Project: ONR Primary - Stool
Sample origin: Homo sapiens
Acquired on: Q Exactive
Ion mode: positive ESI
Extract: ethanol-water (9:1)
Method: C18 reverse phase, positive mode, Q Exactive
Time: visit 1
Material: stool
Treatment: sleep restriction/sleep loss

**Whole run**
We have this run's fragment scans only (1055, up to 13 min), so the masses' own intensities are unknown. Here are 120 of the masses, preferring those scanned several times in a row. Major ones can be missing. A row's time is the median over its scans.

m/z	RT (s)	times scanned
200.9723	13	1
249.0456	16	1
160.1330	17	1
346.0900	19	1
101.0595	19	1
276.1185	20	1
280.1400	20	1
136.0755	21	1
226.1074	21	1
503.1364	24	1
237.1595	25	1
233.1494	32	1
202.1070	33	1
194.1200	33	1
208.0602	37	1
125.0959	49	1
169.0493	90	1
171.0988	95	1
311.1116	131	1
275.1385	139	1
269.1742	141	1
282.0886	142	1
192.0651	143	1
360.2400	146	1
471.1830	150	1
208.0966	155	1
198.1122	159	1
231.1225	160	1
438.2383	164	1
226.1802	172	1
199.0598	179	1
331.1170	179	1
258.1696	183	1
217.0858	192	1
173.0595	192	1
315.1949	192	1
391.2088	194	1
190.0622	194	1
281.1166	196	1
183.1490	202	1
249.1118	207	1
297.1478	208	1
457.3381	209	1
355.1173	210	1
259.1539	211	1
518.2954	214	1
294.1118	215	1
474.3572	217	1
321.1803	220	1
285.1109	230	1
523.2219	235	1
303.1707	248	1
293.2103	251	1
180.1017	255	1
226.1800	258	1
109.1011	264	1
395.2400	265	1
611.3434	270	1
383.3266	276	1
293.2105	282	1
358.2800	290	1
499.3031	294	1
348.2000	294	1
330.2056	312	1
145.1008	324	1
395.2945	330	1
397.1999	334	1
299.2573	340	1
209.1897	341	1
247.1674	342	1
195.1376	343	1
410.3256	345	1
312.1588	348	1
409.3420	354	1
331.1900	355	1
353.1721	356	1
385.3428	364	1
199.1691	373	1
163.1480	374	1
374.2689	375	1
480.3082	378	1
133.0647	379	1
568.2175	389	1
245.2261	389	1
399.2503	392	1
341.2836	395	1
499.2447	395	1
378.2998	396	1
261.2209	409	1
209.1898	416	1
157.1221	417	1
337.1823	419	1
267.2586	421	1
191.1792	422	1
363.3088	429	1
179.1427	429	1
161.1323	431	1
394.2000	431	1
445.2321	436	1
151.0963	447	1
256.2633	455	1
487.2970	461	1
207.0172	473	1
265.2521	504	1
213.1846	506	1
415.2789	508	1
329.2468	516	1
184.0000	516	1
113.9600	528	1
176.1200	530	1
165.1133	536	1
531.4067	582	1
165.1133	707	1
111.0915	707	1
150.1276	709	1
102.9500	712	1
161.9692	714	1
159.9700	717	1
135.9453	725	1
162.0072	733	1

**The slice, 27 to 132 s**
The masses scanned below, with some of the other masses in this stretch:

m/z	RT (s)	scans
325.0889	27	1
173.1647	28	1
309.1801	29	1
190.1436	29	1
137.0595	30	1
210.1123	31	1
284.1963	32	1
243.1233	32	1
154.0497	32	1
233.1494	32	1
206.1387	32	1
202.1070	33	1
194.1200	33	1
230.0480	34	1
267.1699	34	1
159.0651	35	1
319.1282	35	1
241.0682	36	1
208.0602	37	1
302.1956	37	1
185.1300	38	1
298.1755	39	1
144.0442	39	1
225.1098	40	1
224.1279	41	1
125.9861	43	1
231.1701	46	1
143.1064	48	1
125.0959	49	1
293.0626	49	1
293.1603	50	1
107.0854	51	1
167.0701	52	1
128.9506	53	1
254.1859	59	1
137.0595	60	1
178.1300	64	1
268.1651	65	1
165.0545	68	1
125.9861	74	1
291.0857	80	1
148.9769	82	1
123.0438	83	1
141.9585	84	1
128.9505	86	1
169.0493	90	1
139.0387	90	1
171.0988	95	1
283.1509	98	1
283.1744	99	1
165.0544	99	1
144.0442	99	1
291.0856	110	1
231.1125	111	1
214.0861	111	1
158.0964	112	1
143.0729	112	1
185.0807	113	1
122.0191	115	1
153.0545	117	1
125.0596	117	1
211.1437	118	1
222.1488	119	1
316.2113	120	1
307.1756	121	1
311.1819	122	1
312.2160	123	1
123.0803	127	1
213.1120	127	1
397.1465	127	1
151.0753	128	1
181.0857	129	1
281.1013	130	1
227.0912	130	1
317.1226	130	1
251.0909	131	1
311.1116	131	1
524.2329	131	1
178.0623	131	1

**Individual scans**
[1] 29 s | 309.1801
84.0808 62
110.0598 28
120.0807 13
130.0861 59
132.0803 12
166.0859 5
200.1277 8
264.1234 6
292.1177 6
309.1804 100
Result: Tentative composition C16H25N2O4+. Estimated probability 0.81.

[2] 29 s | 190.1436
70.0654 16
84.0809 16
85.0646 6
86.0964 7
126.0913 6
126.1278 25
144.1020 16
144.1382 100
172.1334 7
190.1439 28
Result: Ion C9H20NO3+, likely [M+H]+ of C9H19NO3; structure open. Estimated probability 0.96. Class: Carboxylic acids and derivatives.
Structure candidates for C9H19NO3 [M+H]+, most likely first: 2-(2-hydroxypropylamino)-3-methylpentanoic acid, CCC(C)C(NCC(C)O)C(=O)O, p=18% | 2-(2-hydroxypropylamino)hexanoic acid, CCCCC(NCC(C)O)C(=O)O, p=13% | 2-(2-hydroxypropylamino)-4-methylpentanoic acid, CC(C)CC(NCC(C)O)C(=O)O, p=4% | something else, p=65%

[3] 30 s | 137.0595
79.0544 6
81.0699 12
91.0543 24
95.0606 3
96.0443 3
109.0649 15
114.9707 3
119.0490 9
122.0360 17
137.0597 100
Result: The ion is C8H9O2+. Estimated probability 1.00.

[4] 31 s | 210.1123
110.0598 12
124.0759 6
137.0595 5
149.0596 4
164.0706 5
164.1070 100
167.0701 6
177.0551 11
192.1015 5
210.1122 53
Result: The ion is C11H16NO3+. Estimated probability 0.99.

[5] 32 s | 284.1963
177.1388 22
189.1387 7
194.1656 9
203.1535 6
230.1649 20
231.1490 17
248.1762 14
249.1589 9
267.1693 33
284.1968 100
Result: Tentative composition C14H26N3O3+. Estimated probability 0.69.

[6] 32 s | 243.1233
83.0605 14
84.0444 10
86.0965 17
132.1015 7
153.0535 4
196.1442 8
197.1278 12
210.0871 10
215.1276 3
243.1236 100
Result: Precursor loses CO to 215.1276. Small ions: 132.1015 C6H14NO2+, 86.0965 C5H12N+, 84.0444 C4H6NO+, 83.0605 C4H7N2+.

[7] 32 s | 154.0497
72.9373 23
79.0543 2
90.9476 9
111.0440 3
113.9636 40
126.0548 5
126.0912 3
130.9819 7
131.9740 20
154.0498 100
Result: Reads as inorganic or metal-containing ion. Estimated probability 0.80.

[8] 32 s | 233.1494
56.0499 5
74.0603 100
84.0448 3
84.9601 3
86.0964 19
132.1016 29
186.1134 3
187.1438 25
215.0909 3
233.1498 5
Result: Fragments: 187.1438 C9H19N2O2+, 132.1016 C6H14NO2+, 86.0964 C5H12N+, 74.0603 C3H8NO+, 56.0499 C3H6N+. Ion C10H21N2O4+, likely [M+H]+ of C10H20N2O4; structure open. Estimated probability 0.98. Class: Carboxylic acids and derivatives.

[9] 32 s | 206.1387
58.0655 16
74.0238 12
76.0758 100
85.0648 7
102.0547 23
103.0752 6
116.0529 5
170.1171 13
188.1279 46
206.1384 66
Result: Neutral losses: H2O (water) to 188.1279. C9H19NO4, seen as [M+H]+. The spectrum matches Dexpanthenol, N(CCCO)C(=O)C(O)C(C)(C)CO (MSI level 2). Class: Fatty Acyls.

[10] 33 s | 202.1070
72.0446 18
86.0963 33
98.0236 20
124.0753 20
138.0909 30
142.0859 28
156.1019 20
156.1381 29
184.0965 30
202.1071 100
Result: Fragment formulas: 184.0965 C9H14NO3+, 156.1019 C8H14NO2+, 142.0859 C7H12NO2+, 138.0909 C8H12NO+, 124.0753 C7H10NO+, 86.0963 C5H12N+. The ion is C9H16NO4+. Estimated probability 1.00.

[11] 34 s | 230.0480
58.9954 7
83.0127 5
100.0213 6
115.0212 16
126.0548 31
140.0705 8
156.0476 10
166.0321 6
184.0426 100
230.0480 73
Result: Assigned product ions: 184.0426 C8H10NO2S+, 156.0476 C7H10NOS+, 140.0705 C7H10NO2+, 126.0548 C6H8NO2+, 115.0212 C5H7OS+, 58.9954 C2H3S+. Ion C9H12NO4S+, likely [M+H]+ of C9H11NO4S; structure open. Estimated probability 0.77. Class: Carboxylic acids and derivatives.
Structure candidates for C9H11NO4S [M+H]+, most likely first: CC1=C(C)C(=O)N(C(CS)C(=O)O)C1=O (in silico), p=7% | CC1=C(O)C(=O)C2(C)SCC(C(=O)O)N12, p=5% | something else, p=88%

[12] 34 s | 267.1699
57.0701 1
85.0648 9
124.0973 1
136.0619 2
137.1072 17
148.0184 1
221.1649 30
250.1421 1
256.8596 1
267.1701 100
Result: The ion is C14H23N2O3+. Estimated probability 0.99.

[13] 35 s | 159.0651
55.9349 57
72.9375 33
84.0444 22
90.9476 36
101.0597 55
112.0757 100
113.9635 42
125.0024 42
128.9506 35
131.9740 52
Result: Small ions: 101.0597 C5H9O2+, 84.0444 C4H6NO+.

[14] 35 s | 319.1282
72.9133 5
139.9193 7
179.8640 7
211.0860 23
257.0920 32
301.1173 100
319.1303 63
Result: Tentative composition C16H19N2O5+. A better scan would help confirm this. Estimated probability 0.80.
Structure candidates for C16H18N2O5 [M+H]+, most likely first: OCc1cc2c([nH]c3ccccc32)c(C(O)C(O)C(O)CO)n1, p=7% | 1-(1H-perimidin-2-yl)pentane-1,2,3,4,5-pentol, OCC(O)C(O)C(O)C(O)C1=Nc2cccc3cccc(c23)N1, p=3% | something else, p=90%

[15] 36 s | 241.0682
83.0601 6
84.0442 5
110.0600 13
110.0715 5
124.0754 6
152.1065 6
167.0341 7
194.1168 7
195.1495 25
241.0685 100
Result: Tentative composition C9H14NaO6+. This ion alone may not settle the call.

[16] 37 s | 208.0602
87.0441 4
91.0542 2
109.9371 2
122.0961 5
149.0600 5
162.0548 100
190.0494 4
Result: Ion C10H10NO4+, likely [M+H]+ of C10H9NO4; structure open. Estimated probability 0.89.

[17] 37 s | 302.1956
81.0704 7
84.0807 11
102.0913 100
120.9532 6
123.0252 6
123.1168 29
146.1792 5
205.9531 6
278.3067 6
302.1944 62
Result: [M+H]+ of C15H27NO5; best candidate, uncertain: CC1(C)CC(OC(=O)CCC(=O)O)CC(C)(C)N1CCO. Estimated probability 0.63.
Structure candidates for C15H27NO5 [M+H]+, most likely first: CC1(C)CC(OC(=O)CCC(=O)O)CC(C)(C)N1CCO, p=63% | CC1(C)CC(O)CC(C)(C)N1CCOC(=O)CCC(=O)O, p=5% | CCON1C(C)(C)CC(OC(=O)CCC(=O)O)CC1(C)C, p=4% | CC(O)N1C(C)(C)CC(OC(=O)CCC(=O)O)CC1(C)C, p=3% | something else, p=25%

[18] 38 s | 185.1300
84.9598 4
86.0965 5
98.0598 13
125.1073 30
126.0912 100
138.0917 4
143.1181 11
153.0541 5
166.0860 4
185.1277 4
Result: Small ions: 143.1181 C7H15N2O+, 126.0912 C7H12NO+, 125.1073 C7H13N2+, 98.0598 C5H8NO+.

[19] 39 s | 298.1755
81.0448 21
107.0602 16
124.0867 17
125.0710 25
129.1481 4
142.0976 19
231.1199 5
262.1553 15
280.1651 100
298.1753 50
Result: Assigned ions: 280.1651 C14H22N3O3+, 125.0710 C6H9N2O+. Ion C14H24N3O4+, likely [M+H]+ of C14H23N3O4; structure open. Estimated probability 0.83.
Structure candidates for C14H23N3O4 [M+H]+, most likely first: O=C(O)CCCCCCC(=O)NC(CO)Cc1cnc[nH]1 (in silico), p=17% | something else, p=83%

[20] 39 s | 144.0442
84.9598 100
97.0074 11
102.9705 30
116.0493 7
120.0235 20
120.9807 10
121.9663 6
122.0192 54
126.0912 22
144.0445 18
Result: Tentative composition C9H6NO+. A better scan would help confirm this. Much of the strong signal is not assigned to this ion.

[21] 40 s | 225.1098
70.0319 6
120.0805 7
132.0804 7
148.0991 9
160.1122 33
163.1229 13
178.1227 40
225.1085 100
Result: Small ions: 160.1122 C11H14N+, 132.0804 C9H10N+, 120.0805 C8H10N+.

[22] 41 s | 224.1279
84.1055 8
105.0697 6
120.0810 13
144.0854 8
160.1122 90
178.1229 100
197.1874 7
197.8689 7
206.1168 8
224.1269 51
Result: The ion is C12H18NO3+. Estimated probability 1.00. Class: Carboxylic acids and derivatives.

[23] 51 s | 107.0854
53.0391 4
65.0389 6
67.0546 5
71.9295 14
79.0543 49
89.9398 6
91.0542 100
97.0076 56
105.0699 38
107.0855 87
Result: The ion is C8H11+. Estimated probability 1.00.
Structure candidates for C8H12O [M+H-H2O]+, most likely first: 2,5-dimethylcyclohexa-2,4-dien-1-ol, CC1=CC=C(C)C(O)C1, p=7% | 1,5-dimethylcyclohexa-2,4-dien-1-ol, CC1=CC=CC(C)(O)C1, p=6% | 1,4-dimethylcyclohexa-2,4-dien-1-ol, CC1=CCC(C)(O)C=C1, p=5% | something else, p=82%

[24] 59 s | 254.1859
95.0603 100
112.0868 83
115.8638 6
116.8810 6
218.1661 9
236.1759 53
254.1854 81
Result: Ion C13H24N3O2+, likely [M+H]+ of C13H23N3O2; structure open. Estimated probability 0.97. Class: Fatty Acyls.
Structure candidates for C13H23N3O2 [M+H]+, most likely first: CCCCCC(O)CC(=O)NCCc1cnc[nH]1 (in silico), p=14% | something else, p=86%

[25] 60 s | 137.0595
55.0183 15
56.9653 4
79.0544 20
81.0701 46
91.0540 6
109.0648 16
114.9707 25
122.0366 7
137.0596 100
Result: Fragments: 109.0648 C7H9O+, 81.0701 C6H9+, 79.0544 C6H7+. The ion is C8H9O2+. Estimated probability 1.00.

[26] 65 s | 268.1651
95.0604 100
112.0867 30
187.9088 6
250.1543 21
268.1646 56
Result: Assigned ions: 250.1543 C13H20N3O2+, 112.0867 C5H10N3+, 95.0604 C5H7N2+. Ion C13H22N3O3+, likely [M+H]+ of C13H21N3O3; structure open. Estimated probability 0.99. Class: Fatty Acyls.
Structure candidates for C13H21N3O3 [M+H]+, most likely first: O=C(O)CCCCCCC(=O)NCCc1cnc[nH]1 (in silico), p=18% | something else, p=82%

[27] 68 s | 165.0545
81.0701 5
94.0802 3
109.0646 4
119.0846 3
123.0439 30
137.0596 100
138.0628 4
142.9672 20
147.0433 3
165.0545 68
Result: The ion is C9H9O3+. Estimated probability 0.97.

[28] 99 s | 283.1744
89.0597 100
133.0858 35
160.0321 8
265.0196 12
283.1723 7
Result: Best structure, with high confidence: Hexaethylene glycol, OCCOCCOCCOCCOCCOCCO (C12H26O7, [M+H]+). Estimated probability 0.91. Class: Organooxygen compounds.
Structure candidates for C12H26O7 [M+H]+, most likely first: Hexaethylene glycol, OCCOCCOCCOCCOCCOCCO, p=91% | something else, p=9%

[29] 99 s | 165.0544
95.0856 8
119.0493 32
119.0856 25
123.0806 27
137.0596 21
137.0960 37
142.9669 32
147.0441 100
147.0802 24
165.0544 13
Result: The ion is C9H9O3+. Estimated probability 1.00.

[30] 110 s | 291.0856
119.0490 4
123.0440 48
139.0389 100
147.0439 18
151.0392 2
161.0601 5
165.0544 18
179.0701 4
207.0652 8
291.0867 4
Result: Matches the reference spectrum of epicatechin. Formula C15H14O6, ion [M+H]+, structure Oc1cc(O)c2c(c1)OC(c1ccc(O)c(O)c1)C(O)C2. Alternative with the same formula: 3`,4,4`,5,7-Pentahydroxyflavan (Oc1cc(O)c2c(c1)OC(c1ccc(O)c(O)c1)CC2O). (Phenylpropanoids and polyketides / Flavonoids)

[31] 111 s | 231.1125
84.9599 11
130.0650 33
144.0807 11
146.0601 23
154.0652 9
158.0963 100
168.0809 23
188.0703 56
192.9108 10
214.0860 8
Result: Level 2: Tetrahydroharman-3-carboxylic acid | C13H14N2O2 | [M+H]+ | CC1NC(C(=O)O)Cc2c1[nH]c1ccccc21. Compound class: Harmala alkaloids.

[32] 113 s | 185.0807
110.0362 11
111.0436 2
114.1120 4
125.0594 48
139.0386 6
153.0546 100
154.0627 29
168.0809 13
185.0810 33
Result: The precursor loses CH4O (methanol) to 153.0546. Putatively 3,4,5-Trimethoxyphenol (C9H12O4, [M+H]+): c1(OC)c(OC)cc(O)cc1OC. (Phenols)

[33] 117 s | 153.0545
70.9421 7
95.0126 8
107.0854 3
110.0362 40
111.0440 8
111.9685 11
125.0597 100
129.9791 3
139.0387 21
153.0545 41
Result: The ion is C8H9O3+. May be an in-source fragment. Estimated probability 1.00.

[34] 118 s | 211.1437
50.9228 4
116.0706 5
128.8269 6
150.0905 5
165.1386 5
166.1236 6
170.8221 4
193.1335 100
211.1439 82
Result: Ion C11H19N2O2+, likely [M+H]+ of C11H18N2O2; structure open. Estimated probability 0.93.

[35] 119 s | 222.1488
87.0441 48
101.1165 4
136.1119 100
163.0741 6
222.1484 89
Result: The ion is C13H20NO2+. Estimated probability 0.99.

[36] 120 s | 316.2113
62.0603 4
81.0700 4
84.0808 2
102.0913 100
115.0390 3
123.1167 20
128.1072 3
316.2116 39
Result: Assigned product ions: 123.1167 C9H15+, 102.0913 C5H12NO+. Ion C16H30NO5+, likely [M+H]+ of C16H29NO5; structure open. Estimated probability 0.91. Class: Fatty Acyls.
Structure candidates for C16H29NO5 [M+H]+, most likely first: COC(=O)CCC(=O)OCCN1C(C)(C)CC(O)CC1(C)C, p=11% | CC1(C)CC(OC(=O)CCCC(=O)O)CC(C)(C)N1CCO (in silico), p=3% | COC(=O)CCC(=O)OC1CC(C)(C)N(CCO)C(C)(C)C1 (in silico), p=3% | something else, p=83%

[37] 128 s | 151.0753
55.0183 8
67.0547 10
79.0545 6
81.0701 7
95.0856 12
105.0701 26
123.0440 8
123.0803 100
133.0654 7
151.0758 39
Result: The ion is C9H11O2+. May be an in-source fragment. Estimated probability 1.00.

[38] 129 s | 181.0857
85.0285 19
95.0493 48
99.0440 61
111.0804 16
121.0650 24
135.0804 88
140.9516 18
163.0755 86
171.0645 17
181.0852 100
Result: Peaks explained: 163.0755 C10H11O2+, 135.0804 C9H11O+, 121.0650 C8H9O+, 99.0440 C5H7O2+, 95.0493 C6H7O+, 85.0285 C4H5O2+. The ion is C10H13O3+. Estimated probability 1.00.

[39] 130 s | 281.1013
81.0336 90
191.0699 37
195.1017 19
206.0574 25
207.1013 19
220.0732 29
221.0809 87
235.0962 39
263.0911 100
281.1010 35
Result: The ion is C14H17O6+. Estimated probability 0.99.

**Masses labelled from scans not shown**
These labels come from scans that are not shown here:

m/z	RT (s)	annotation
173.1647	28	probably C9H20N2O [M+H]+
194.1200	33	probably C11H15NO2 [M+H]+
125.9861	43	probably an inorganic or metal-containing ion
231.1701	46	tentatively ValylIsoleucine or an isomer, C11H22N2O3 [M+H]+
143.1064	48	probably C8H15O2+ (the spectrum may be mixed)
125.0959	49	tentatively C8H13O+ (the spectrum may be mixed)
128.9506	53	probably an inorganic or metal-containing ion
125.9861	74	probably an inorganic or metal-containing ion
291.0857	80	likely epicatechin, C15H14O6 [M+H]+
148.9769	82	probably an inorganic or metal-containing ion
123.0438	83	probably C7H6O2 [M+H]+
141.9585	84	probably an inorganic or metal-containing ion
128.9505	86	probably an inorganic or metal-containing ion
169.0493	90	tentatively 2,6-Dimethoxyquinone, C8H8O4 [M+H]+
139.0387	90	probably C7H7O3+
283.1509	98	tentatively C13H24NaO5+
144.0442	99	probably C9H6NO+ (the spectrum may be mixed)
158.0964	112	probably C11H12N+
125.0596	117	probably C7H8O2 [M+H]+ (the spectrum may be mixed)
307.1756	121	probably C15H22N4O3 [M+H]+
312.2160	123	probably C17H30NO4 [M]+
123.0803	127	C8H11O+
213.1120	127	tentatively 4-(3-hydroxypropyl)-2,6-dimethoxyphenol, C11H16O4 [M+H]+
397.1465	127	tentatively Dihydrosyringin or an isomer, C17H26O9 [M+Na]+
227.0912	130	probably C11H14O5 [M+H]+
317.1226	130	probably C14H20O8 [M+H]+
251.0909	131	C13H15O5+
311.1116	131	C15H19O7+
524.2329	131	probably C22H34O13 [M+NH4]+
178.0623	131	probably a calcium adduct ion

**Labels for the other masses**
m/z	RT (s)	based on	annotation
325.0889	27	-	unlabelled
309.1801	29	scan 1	tentatively C16H25N2O4+
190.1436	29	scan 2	probably C9H19NO3 [M+H]+
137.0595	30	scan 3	C8H9O2+
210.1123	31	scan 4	C11H16NO3+
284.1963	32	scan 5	tentatively C14H26N3O3+
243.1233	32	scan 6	unlabelled
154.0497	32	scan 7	probably an inorganic or metal-containing ion
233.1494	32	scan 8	probably C10H20N2O4 [M+H]+
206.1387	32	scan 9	putatively Dexpanthenol, C9H19NO4 [M+H]+
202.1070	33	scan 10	C9H16NO4+
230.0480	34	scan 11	probably C9H11NO4S [M+H]+
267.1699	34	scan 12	C14H23N2O3+
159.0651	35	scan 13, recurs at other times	unlabelled (perhaps background, or a peak's tail)
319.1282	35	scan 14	tentatively C16H19N2O5+
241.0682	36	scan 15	tentatively C9H14NaO6+
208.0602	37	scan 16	probably C10H9NO4 [M+H]+
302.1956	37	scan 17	tentatively CC1(C)CC(OC(=O)CCC(=O)O)CC(C)(C)N1CCO, C15H27NO5 [M+H]+, usually a lab contaminant
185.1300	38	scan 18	unlabelled
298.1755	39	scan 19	probably C14H23N3O4 [M+H]+
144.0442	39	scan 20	tentatively C9H6NO+ (the spectrum may be mixed)
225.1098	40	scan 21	unlabelled
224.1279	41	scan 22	C12H18NO3+
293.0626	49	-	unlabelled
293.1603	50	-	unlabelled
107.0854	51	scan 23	C8H11+
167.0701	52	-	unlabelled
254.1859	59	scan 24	probably C13H23N3O2 [M+H]+
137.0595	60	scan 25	C8H9O2+
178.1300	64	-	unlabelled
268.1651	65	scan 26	probably C13H21N3O3 [M+H]+
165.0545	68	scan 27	C9H9O3+
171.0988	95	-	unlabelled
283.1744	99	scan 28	Hexaethylene glycol, C12H26O7 [M+H]+, usually a lab contaminant
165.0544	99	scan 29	C9H9O3+
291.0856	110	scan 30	putatively epicatechin or an isomer, C15H14O6 [M+H]+
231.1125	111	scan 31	putatively Tetrahydroharman-3-carboxylic acid, C13H14N2O2 [M+H]+
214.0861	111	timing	probably [M+H-NH3]+ of the molecule that gives 231.1125 (putatively Tetrahydroharman-3-carboxylic acid)
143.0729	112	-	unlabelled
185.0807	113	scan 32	putatively 3,4,5-Trimethoxyphenol, C9H12O4 [M+H]+
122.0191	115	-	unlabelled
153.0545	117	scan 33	C8H9O3+
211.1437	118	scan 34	probably C11H18N2O2 [M+H]+
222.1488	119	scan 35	C13H20NO2+
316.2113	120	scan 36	probably C16H29NO5 [M+H]+
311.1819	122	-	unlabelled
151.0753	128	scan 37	C9H11O2+
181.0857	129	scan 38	C10H13O3+
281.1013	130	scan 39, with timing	probably [M+H-2H2O]+ of the molecule that gives 317.1226 (C14H20O8)

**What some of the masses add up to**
- At 111 s, 2 masses probably come from one molecule, putatively Tetrahydroharman-3-carboxylic acid (C13H14N2O2): 231.1125 [M+H]+ and 214.0861 [M+H-NH3]+.
- At 130 s, 2 masses probably come from one molecule, C14H20O8: 317.1226 [M+H]+ and 281.1013 [M+H-2H2O]+.